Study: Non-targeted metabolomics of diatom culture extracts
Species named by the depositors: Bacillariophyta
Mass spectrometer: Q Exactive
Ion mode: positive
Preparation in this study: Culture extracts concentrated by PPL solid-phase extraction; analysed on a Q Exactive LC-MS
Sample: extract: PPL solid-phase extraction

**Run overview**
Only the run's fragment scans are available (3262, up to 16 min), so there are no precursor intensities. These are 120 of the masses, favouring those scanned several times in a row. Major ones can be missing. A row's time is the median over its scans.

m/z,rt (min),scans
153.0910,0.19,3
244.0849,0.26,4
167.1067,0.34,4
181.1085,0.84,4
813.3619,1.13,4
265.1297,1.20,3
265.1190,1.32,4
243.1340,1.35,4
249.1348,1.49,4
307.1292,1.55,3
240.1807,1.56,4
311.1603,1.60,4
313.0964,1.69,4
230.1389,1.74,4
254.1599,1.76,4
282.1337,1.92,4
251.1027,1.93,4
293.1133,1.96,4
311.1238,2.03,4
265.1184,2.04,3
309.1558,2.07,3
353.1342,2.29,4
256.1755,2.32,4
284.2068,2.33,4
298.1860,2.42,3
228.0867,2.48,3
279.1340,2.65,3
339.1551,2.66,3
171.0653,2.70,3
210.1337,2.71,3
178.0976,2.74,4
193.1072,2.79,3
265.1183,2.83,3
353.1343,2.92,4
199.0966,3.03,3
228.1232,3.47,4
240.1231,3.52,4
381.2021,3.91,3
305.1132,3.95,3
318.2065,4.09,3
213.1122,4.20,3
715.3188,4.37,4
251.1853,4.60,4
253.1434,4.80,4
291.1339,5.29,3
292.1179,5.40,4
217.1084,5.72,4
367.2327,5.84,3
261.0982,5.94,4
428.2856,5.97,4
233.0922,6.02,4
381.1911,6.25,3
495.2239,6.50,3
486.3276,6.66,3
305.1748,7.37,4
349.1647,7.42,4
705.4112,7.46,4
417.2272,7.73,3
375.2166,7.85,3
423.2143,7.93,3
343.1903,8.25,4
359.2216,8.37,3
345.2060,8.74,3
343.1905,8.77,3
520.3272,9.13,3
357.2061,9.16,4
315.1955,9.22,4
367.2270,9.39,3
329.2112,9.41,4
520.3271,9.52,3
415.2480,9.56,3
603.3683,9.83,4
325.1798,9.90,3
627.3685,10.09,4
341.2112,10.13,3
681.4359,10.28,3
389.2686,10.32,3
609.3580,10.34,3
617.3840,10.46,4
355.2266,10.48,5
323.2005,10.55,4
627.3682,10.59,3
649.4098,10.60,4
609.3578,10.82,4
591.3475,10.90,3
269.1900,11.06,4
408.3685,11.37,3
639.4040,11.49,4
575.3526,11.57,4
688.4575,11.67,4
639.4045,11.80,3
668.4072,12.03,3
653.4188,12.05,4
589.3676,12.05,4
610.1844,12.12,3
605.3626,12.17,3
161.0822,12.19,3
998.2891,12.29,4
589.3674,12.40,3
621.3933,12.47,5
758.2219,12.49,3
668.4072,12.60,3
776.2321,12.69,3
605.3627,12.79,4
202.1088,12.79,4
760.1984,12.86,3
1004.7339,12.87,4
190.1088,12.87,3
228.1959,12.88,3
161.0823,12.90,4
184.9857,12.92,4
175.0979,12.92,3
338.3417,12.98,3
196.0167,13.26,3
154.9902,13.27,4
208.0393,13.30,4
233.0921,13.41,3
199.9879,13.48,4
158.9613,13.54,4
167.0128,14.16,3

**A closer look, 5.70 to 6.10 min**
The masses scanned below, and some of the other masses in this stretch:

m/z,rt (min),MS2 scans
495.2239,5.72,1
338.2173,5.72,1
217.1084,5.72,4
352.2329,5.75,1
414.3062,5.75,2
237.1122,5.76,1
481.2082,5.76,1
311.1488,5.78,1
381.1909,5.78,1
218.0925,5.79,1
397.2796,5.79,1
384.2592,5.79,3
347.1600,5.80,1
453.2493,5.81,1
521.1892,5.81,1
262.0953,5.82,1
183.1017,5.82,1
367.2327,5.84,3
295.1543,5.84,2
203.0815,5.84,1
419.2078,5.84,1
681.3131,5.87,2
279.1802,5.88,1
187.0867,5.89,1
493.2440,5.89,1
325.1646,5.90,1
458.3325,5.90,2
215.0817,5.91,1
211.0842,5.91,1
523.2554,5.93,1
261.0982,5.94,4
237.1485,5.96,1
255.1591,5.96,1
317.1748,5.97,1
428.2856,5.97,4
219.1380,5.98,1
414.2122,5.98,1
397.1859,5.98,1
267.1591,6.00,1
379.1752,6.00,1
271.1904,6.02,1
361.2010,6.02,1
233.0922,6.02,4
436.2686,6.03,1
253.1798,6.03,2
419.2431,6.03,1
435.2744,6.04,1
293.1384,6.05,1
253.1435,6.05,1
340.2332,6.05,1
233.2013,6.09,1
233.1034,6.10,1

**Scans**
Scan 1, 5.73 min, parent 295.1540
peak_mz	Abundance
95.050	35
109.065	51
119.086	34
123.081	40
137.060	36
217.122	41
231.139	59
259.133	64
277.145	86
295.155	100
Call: Precursor loses 2 H2O to 259.133, CH2O2 + H2O to 231.139. Fragment formulas: 259.133 C16H19O3+, 231.139 C15H19O2+. Likely formula C16H22O5 ([M+H]+, ion C16H23O5+).
Possible structures for C16H22O5 [M+H]+ (probability): 0.18 CC1=C(C=O)OC2OC3(C)CCC4C(C)CCC1C24OO3; 0.06 C=C1C(=O)OC2OC3(C)CCC4C(C)CCC1(C)C24OO3; 0.04 CC1CCC2C(C)C(=O)OC3OC4(C)CCC1C32C(=O)O4; 0.72 something else

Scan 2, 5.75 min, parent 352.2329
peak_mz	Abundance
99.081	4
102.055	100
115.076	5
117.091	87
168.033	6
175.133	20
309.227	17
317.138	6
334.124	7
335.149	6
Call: Fragments: 175.133 C9H19O3+, 117.091 C6H13O2+, 102.055 C4H8NO2+. Likely formula C16H33NO7 ([M+H]+, ion C16H34NO7+).

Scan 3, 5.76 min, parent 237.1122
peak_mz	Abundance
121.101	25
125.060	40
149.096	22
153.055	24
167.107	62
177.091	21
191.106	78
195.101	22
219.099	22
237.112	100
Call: Fragments: 191.106 C12H15O2+, 167.107 C10H15O2+. Composition C13H17O4+; not identified further.

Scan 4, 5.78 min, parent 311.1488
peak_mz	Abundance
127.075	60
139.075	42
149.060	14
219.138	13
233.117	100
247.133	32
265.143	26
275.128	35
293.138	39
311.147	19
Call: Fragments: 233.117 C14H17O3+, 139.075 C8H11O2+, 127.075 C7H11O2+. Likely formula C16H22O6 ([M+H]+, ion C16H23O6+).

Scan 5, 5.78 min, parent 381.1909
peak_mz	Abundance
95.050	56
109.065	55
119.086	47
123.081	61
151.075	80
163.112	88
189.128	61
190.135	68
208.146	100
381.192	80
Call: Fragments: 189.128 C13H17O+, 163.112 C11H15O+, 151.075 C9H11O2+. Likely formula C20H28O7 ([M+H]+, ion C20H29O7+).

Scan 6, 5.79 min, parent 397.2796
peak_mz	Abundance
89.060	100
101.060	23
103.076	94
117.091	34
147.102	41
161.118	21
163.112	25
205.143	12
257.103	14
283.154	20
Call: Fragments: 103.076 C5H11O2+, 89.060 C4H9O2+. Likely formula C19H40O8 ([M+H]+, ion C19H41O8+).

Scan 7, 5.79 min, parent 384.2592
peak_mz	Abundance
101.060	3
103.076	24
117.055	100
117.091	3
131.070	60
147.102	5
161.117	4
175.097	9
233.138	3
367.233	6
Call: Assigned ions: 131.070 C6H11O3+, 117.055 C5H9O3+, 103.076 C5H11O2+. Likely formula C17H34O8 ([M+NH4]+, ion C17H38NO8+). Class: Carboxylic acids and derivatives.

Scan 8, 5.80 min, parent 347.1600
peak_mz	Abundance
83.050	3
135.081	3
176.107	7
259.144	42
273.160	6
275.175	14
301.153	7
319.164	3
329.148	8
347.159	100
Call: Assigned product ions: 275.175 C16H23N2O2+, 273.160 C16H21N2O2+, 259.144 C15H19N2O2+, 176.107 C11H14NO+, 83.050 C5H7O+. Likely formula C18H22N2O5 ([M+H]+, ion C18H23N2O5+).

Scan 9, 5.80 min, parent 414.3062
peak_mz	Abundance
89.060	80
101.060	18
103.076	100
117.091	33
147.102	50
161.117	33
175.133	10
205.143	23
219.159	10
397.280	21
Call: Elutes with scan 6, and the two masses fit one molecule, C19H40O8, as [M+H]+ there and [M+NH4]+ here. The ion is then C19H44NO8+.

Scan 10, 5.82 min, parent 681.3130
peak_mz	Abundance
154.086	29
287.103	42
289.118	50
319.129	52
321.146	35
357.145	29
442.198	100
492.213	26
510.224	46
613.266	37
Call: Fragments: 510.224 C27H32N3O7+, 442.198 C23H28N3O6+, 319.129 C16H19N2O5+, 289.118 C15H17N2O4+. Likely formula C35H44N4O10 ([M+H]+, ion C35H45N4O10+).

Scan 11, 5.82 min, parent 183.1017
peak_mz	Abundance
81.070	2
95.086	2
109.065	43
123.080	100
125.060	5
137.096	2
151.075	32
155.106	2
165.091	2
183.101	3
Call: Assigned product ions: 151.075 C9H11O2+, 125.060 C7H9O2+, 109.065 C7H9O+. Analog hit: 1-(2-hydroxy-4,6-dimethoxyphenyl)-2-methoxyethan-1-one | COCC(=O)c1c(O)cc(OC)cc1OC | [M+H]+ | delta -43.9898 | -CO2. 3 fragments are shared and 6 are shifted. Ion C10H15O3+, neutral C10H14O3. Likely change: a carboxyl group missing. The scaffold is a hypothesis.

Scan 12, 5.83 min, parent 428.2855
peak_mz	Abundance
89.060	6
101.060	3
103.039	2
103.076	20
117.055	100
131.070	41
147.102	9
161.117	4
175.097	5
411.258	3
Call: Fragments: 175.097 C8H15O4+, 147.102 C7H15O3+, 131.070 C6H11O3+, 117.055 C5H9O3+, 103.076 C5H11O2+, 89.060 C4H9O2+. Likely formula C19H38O9 ([M+NH4]+, ion C19H42NO9+).

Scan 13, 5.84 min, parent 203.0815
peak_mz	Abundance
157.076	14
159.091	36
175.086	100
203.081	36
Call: Assigned product ions: 175.086 C10H11N2O+, 159.091 C10H11N2+, 157.076 C10H9N2+. Likely formula C11H10N2O2 ([M+H]+, ion C11H11N2O2+).
Possible structures for C11H10N2O2 [M+H]+ (probability): 0.29 6,7-dimethylquinoxaline-2-carboxylic acid, Cc1cc2ncc(C(=O)O)nc2cc1C; 0.71 something else

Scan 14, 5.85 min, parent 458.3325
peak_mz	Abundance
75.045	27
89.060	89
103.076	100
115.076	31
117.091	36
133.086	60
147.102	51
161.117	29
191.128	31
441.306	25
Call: Likely formula C21H44O9 ([M+NH4]+, ion C21H48NO9+). Class: Organooxygen compounds.

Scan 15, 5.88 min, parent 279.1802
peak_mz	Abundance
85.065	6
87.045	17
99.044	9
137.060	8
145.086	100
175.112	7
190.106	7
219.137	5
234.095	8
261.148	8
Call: Peaks explained: 175.112 C12H15O+, 137.060 C8H9O2+, 99.044 C5H7O2+, 87.045 C4H7O2+. Likely formula C13H26O6 ([M+H]+, ion C13H27O6+).

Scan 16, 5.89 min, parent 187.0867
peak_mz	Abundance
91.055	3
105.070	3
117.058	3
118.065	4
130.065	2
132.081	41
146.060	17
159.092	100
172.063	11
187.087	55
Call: Fragment formulas: 159.092 C10H11N2+, 146.060 C9H8NO+, 132.081 C9H10N+. Composition C11H11N2O+; not identified further.

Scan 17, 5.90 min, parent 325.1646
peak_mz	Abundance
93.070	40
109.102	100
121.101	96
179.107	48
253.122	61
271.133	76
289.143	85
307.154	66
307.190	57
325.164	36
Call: Peaks explained: 289.143 C17H21O4+, 271.133 C17H19O3+, 109.102 C8H13+. Composition C17H25O6+; not identified further.

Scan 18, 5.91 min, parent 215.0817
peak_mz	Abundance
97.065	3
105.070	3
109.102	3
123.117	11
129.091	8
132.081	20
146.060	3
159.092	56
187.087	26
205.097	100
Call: Precursor loses CO to 187.087. Fragment formulas: 187.087 C11H11N2O+, 159.092 C10H11N2+, 132.081 C9H10N+. Ion formula probably C12H11N2O2+. Much of the strong signal is not assigned to this ion.

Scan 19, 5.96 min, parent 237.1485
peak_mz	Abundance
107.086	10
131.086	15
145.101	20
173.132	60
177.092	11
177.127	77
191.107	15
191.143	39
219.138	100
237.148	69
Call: Fragment formulas: 219.138 C14H19O2+, 177.127 C12H17O+, 173.132 C13H17+. Composition C14H21O3+; not identified further.

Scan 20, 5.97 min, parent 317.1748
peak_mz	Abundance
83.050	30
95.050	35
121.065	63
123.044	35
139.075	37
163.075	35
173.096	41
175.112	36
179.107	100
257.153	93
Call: Assigned ions: 257.153 C17H21O2+, 179.107 C11H15O2+, 175.112 C12H15O+, 173.096 C12H13O+, 139.075 C8H11O2+, 121.065 C8H9O+. Likely formula C19H24O4 ([M+H]+, ion C19H25O4+).

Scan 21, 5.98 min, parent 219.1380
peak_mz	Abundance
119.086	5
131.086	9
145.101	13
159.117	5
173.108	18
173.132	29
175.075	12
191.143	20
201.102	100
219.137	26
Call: Precursor loses CO to 191.143, CH2O2 to 173.132. Assigned product ions: 191.143 C13H19O+, 175.075 C11H11O2+, 173.132 C13H17+. Composition C14H19O2+; not identified further. Much of the strong signal is not assigned to this ion.

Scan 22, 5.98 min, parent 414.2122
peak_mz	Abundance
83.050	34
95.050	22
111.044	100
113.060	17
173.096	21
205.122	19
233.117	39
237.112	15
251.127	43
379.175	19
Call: Fragments: 251.127 C14H19O4+, 233.117 C14H17O3+, 111.044 C6H7O2+, 83.050 C5H7O+. Likely formula C20H28O8 ([M+NH4]+, ion C20H32NO8+).

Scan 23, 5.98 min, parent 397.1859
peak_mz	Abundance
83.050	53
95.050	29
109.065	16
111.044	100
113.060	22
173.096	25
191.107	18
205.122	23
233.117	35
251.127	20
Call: Elutes with scan 22, and together they fit one molecule, C20H28O8, as [M+NH4]+ there and [M+H]+ here. So this ion is probably C20H29O8+.

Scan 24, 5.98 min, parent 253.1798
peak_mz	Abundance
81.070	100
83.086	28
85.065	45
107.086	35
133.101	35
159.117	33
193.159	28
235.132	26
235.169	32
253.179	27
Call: Fragment formulas: 85.065 C5H9O+, 81.070 C6H9+. Composition C15H25O3+; not identified further.

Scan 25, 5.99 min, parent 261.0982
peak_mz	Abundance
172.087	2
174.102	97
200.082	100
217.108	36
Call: Fragments: 217.108 C11H13N4O+, 200.082 C11H10N3O+, 174.102 C10H12N3+. Likely formula C12H12N4O3 ([M+H]+, ion C12H13N4O3+).

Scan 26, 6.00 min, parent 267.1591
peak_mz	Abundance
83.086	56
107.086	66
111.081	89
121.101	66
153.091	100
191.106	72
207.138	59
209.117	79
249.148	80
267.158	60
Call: Peaks explained: 153.091 C9H13O2+, 111.081 C7H11O+. Composition C15H23O4+; not identified further.
Possible structures (probability): 0.16 Dihydroartemisinin, CC1CCC2C(C)C(O)OC3OC4(C)CCC1C32OO4 as [M+H-H2O]+; 0.07 CC1=COC2OC3(C)CCC4C(C)CCC1C24OO3 as [M+H]+; 0.77 something else

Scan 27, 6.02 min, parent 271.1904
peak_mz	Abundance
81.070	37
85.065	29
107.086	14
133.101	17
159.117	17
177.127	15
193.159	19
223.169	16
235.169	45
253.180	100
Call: Peaks explained: 253.180 C15H25O3+, 235.169 C15H23O2+, 81.070 C6H9+. Likely formula C15H26O4 ([M+H]+, ion C15H27O4+).

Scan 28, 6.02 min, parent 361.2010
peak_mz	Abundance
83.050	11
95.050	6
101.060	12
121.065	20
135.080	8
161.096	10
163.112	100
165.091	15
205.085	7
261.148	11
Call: Fragments: 163.112 C11H15O+, 121.065 C8H9O+. Composition C21H29O5+; not identified further.

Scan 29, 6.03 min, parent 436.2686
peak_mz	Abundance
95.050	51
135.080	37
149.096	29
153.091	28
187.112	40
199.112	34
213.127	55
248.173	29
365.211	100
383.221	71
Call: Assigned product ions: 383.221 C24H31O4+, 365.211 C24H29O3+, 213.127 C15H17O+, 95.050 C6H7O+. Likely formula C24H34O6 ([M+NH4]+, ion C24H38NO6+).

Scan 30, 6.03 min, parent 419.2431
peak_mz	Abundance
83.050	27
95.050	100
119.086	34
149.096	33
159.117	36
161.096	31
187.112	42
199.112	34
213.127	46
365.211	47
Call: Appears at about the same time as scan 29, and together they fit one molecule, C24H34O6, as [M+NH4]+ there and [M+H]+ here. The ion is then C24H35O6+.

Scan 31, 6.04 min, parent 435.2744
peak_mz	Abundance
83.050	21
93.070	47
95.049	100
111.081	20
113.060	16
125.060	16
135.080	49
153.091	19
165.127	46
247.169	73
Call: Fragment formulas: 247.169 C16H23O2+, 165.127 C11H17O+, 111.081 C7H11O+, 95.049 C6H7O+, 93.070 C7H9+, 83.050 C5H7O+. Composition C25H39O6+; not identified further.

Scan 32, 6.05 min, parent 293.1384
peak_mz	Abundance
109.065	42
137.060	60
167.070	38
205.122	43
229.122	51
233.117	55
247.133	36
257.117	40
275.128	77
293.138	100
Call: Fragment formulas: 275.128 C16H19O4+, 233.117 C14H17O3+, 137.060 C8H9O2+. Composition C16H21O5+; not identified further.

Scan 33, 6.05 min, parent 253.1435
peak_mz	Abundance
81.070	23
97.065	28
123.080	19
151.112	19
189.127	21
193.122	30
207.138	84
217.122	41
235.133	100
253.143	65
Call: Likely formula C14H20O4 ([M+H]+, ion C14H21O4+).

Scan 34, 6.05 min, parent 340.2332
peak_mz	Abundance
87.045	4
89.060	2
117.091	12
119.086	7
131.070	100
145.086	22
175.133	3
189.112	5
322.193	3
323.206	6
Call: Likely formula C15H30O7 ([M+NH4]+, ion C15H34NO7+).

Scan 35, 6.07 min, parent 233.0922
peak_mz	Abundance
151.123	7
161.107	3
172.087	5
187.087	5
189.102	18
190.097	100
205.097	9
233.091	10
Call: Precursor loses CO2 to 189.102. Composition C12H13N2O3+; not identified further. A better scan would help confirm this. Much of the strong signal is not assigned to this ion.

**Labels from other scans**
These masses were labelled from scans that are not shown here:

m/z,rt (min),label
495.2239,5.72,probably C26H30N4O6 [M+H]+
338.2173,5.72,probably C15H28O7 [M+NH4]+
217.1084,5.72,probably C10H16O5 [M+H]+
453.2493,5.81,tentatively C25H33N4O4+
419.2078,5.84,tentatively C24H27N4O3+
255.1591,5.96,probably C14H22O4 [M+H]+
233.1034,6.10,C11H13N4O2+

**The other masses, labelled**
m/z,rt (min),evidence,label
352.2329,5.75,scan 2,probably C16H33NO7 [M+H]+
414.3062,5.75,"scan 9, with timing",probably [M+NH4]+ of the molecule that gives 397.2796 (C19H40O8)
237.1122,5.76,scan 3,C13H17O4+
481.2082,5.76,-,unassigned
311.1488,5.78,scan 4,probably C16H22O6 [M+H]+
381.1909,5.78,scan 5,probably C20H28O7 [M+H]+
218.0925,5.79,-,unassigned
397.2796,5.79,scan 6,probably C19H40O8 [M+H]+
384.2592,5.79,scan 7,probably C17H34O8 [M+NH4]+
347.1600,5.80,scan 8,probably C18H22N2O5 [M+H]+
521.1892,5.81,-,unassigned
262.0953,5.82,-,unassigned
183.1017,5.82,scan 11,probably C10H14O3 [M+H]+
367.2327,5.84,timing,probably [M+H]+ of the molecule that gives 384.2592 (C17H34O8)
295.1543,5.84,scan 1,probably C16H22O5 [M+H]+
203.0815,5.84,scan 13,probably C11H10N2O2 [M+H]+
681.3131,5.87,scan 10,probably C35H44N4O10 [M+H]+
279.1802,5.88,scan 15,probably C13H26O6 [M+H]+
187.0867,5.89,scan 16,C11H11N2O+
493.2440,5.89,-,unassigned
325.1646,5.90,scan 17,C17H25O6+
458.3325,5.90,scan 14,probably C21H44O9 [M+NH4]+
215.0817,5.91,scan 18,tentatively C12H11N2O2+ (the spectrum may be mixed)
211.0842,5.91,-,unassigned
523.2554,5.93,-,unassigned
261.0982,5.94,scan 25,probably C12H12N4O3 [M+H]+
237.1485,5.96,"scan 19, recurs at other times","C14H21O3+ (perhaps background, or a peak's tail)"
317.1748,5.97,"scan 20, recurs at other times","probably C19H24O4 [M+H]+ (perhaps background, or a peak's tail)"
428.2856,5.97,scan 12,probably C19H38O9 [M+NH4]+
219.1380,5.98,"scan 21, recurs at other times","probably C14H19O2+ (the spectrum may be mixed) (perhaps background, or a peak's tail)"
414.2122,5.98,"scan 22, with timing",probably [M+NH4]+ of the molecule that gives 397.1859 (C20H28O8)
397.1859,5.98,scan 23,probably C20H28O8 [M+H]+
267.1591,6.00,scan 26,C15H23O4+
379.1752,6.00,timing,probably [M+H-H2O]+ of the molecule that gives 397.1859 (C20H28O8)
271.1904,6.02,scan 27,probably C15H26O4 [M+H]+
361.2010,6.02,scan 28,C21H29O5+
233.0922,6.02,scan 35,probably C12H13N2O3+ (the spectrum may be mixed)
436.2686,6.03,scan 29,probably C24H34O6 [M+NH4]+
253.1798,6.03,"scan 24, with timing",probably [M+H-H2O]+ of the molecule that gives 271.1904 (C15H26O4)
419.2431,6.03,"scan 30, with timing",probably [M+H]+ of the molecule that gives 436.2686 (C24H34O6)
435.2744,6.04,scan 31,C25H39O6+
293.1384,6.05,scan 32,C16H21O5+
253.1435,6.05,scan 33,probably C14H20O4 [M+H]+
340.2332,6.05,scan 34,probably C15H30O7 [M+NH4]+
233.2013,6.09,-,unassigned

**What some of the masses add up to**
- At 5.79 min, 2 masses probably come from one molecule, C19H40O8: 397.2796 [M+H]+ and 414.3062 [M+NH4]+.
- At 5.79 min, 2 masses probably come from one molecule, C17H34O8: 384.2592 [M+NH4]+ and 367.2327 [M+H]+.
- At 5.98 min, 3 masses probably come from one molecule, C20H28O8: 397.1859 [M+H]+, 414.2122 [M+NH4]+ and 379.1752 [M+H-H2O]+.
- At 6.02 min, 2 masses probably come from one molecule, C15H26O4: 271.1904 [M+H]+ and 253.1798 [M+H-H2O]+.
- At 6.03 min, 2 masses probably come from one molecule, C24H34O6: 436.2686 [M+NH4]+ and 419.2431 [M+H]+.